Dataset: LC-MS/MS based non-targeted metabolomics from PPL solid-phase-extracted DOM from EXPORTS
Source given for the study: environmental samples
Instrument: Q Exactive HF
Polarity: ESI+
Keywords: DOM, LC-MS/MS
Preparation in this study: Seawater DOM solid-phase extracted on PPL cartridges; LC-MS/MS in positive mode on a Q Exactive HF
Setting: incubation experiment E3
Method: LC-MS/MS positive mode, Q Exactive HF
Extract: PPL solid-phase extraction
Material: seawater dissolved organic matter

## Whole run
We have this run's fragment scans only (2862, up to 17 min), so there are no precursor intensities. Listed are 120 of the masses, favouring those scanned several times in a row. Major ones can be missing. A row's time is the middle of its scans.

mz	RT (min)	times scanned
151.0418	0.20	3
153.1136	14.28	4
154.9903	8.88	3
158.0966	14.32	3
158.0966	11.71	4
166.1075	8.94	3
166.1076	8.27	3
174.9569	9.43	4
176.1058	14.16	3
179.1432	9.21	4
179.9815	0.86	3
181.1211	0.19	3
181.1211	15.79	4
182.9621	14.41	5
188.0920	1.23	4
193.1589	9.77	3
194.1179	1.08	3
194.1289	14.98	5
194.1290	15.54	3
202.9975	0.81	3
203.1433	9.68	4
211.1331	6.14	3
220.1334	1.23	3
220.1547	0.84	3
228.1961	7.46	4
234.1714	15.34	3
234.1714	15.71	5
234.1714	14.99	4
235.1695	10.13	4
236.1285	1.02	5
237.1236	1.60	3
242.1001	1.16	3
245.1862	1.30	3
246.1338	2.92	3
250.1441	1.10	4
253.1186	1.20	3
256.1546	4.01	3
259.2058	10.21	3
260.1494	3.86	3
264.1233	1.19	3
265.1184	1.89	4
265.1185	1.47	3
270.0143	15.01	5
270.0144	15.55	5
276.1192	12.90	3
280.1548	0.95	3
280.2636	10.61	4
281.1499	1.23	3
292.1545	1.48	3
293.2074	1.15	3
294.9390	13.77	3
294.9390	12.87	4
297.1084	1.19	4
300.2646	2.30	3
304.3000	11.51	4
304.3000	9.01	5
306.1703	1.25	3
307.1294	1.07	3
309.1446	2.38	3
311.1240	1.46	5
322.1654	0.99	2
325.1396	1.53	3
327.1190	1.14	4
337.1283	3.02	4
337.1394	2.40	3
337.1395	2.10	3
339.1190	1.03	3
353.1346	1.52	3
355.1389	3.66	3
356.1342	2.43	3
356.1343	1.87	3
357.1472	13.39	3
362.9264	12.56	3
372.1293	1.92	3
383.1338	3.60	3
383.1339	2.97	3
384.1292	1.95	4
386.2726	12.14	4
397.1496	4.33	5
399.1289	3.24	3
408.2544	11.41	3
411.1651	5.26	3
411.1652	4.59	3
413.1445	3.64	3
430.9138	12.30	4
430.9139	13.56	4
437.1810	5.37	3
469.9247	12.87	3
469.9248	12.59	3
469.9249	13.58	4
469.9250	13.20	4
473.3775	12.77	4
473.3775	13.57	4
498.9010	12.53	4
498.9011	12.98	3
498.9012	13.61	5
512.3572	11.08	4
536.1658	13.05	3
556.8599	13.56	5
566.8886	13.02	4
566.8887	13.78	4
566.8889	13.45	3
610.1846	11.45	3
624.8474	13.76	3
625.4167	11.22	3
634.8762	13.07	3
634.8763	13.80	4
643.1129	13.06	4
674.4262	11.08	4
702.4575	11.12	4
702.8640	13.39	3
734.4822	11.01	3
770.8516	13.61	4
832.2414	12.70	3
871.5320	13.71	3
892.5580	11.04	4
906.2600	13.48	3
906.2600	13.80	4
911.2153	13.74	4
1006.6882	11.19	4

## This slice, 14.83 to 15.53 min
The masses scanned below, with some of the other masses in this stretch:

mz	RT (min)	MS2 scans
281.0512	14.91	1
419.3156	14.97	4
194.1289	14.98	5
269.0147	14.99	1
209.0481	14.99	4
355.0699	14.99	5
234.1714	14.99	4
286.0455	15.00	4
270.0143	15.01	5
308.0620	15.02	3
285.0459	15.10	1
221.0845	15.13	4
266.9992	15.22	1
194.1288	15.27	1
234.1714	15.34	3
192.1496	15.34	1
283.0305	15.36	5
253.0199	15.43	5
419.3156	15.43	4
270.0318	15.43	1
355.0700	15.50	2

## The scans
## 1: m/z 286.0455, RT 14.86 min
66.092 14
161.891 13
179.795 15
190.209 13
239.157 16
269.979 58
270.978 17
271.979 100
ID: Likely inorganic or metal-containing ion. A better scan would help confirm this.

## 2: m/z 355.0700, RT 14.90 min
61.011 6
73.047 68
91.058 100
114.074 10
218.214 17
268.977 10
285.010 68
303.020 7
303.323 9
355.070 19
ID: Likely siloxane background ion.

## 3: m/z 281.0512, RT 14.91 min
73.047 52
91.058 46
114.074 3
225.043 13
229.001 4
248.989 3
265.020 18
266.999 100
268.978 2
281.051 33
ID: Likely siloxane background ion.

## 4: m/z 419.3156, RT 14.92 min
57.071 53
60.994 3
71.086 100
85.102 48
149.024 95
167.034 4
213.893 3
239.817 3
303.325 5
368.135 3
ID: Ion C26H43O4+, likely [M+H]+ of C26H42O4; structure open. Class: Benzene and substituted derivatives.
Peak formulas, by exact mass: 57.071 C4H9+; 71.086 C5H11+; 85.102 C6H13+; 149.024 C8H5O3+

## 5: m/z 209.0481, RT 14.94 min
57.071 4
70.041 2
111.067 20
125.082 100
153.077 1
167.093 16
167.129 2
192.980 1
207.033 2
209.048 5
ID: Low-mass fragments fit 111.067 C4H7N4+.

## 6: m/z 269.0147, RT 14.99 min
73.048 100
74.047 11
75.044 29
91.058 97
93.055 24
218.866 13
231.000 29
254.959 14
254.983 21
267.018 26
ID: Unknown.

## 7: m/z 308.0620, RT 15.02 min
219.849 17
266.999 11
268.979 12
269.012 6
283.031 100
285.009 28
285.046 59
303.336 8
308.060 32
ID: Likely metal adduct ion.

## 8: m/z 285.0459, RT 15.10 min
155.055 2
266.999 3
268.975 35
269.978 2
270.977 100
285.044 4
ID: Likely inorganic or metal-containing ion.

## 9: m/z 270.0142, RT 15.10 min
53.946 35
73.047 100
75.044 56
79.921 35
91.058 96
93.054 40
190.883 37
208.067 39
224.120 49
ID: Likely siloxane background ion. A better scan would help confirm this.

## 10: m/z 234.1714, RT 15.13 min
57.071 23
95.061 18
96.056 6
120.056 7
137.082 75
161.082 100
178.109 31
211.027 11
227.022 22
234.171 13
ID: Ion C12H20N5+, likely [M+H]+ of C12H19N5; structure open.
Peak formulas, by exact mass: 57.071 C4H9+; 95.061 C5H7N2+; 96.056 C4H6N3+; 120.056 C6H6N3+; 137.082 C6H9N4+ loss of C6H11N; 161.082 C8H9N4+ loss of C4H11N; 178.109 C8H12N5+ loss of C4H8; 234.171 C12H20N5+ (precursor)

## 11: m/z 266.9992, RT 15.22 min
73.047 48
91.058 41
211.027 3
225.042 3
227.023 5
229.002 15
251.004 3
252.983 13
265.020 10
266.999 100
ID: Likely metal adduct ion.

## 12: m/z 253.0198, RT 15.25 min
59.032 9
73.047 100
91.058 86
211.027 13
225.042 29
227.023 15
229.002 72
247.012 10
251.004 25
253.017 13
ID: Probably not a sample metabolite as such: iron adduct ion, FeC7H17O4S+.

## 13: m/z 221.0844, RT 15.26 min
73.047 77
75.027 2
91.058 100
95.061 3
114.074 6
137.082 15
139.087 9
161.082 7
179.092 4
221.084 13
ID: Likely metal adduct ion.

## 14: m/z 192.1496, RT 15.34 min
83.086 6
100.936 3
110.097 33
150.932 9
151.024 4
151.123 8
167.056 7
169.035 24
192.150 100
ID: Ion formula probably C11H18N3+.
Candidates for C11H17N3 [M+H]+, with the chance of each: 2-cyclohexyl-4,6-dimethyl-1,3,5-triazine, Cc1nc(C)nc(C2CCCCC2)n1 (0.14); none of these (0.86)
Peak formulas, by exact mass: 83.086 C6H11+; 110.097 C7H12N+ loss of C4H6N2; 151.123 C9H15N2+ loss of C2H3N; 192.150 C11H18N3+ (precursor)

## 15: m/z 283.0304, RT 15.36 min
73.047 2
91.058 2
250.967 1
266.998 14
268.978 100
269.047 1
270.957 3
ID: Likely inorganic or metal-containing ion.

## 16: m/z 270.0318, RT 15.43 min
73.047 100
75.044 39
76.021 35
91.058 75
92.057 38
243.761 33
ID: Likely siloxane background ion.

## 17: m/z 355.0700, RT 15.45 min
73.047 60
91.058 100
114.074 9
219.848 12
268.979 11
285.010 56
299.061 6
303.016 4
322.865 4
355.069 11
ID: Likely siloxane background ion.

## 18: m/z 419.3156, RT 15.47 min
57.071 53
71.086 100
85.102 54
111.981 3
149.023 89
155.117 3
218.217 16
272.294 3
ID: Ion C26H43O4+, likely [M+H]+ of C26H42O4; structure open.
Peak formulas, by exact mass: 57.071 C4H9+; 71.086 C5H11+; 85.102 C6H13+; 149.023 C8H5O3+

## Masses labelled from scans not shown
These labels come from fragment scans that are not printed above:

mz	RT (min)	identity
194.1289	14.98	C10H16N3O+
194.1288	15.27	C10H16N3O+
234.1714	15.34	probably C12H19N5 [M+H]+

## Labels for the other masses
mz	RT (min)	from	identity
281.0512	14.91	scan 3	probably a siloxane background ion
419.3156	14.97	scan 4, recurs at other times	probably C26H42O4 [M+H]+ (perhaps background, or a peak's tail)
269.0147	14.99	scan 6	not assigned
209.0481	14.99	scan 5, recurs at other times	not assigned (perhaps background, or a peak's tail)
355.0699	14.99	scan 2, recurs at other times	probably a siloxane background ion (perhaps background, or a peak's tail)
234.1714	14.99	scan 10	probably C12H19N5 [M+H]+
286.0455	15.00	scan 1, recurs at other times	probably an inorganic or metal-containing ion (perhaps background, or a peak's tail)
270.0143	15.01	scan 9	probably a siloxane background ion
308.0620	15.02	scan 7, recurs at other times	probably a metal adduct ion (perhaps background, or a peak's tail)
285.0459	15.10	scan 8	probably an inorganic or metal-containing ion
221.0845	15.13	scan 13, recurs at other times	probably a metal adduct ion (perhaps background, or a peak's tail)
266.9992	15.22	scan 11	probably a metal adduct ion
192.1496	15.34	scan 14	tentatively C11H18N3+
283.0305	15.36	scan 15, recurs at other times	probably an inorganic or metal-containing ion (perhaps background, or a peak's tail)
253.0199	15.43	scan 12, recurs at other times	probably an iron adduct ion (perhaps background, or a peak's tail)
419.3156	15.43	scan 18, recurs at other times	probably C26H42O4 [M+H]+ (perhaps background, or a peak's tail)
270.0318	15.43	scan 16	probably a siloxane background ion
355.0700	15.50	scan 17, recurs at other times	probably a siloxane background ion (perhaps background, or a peak's tail)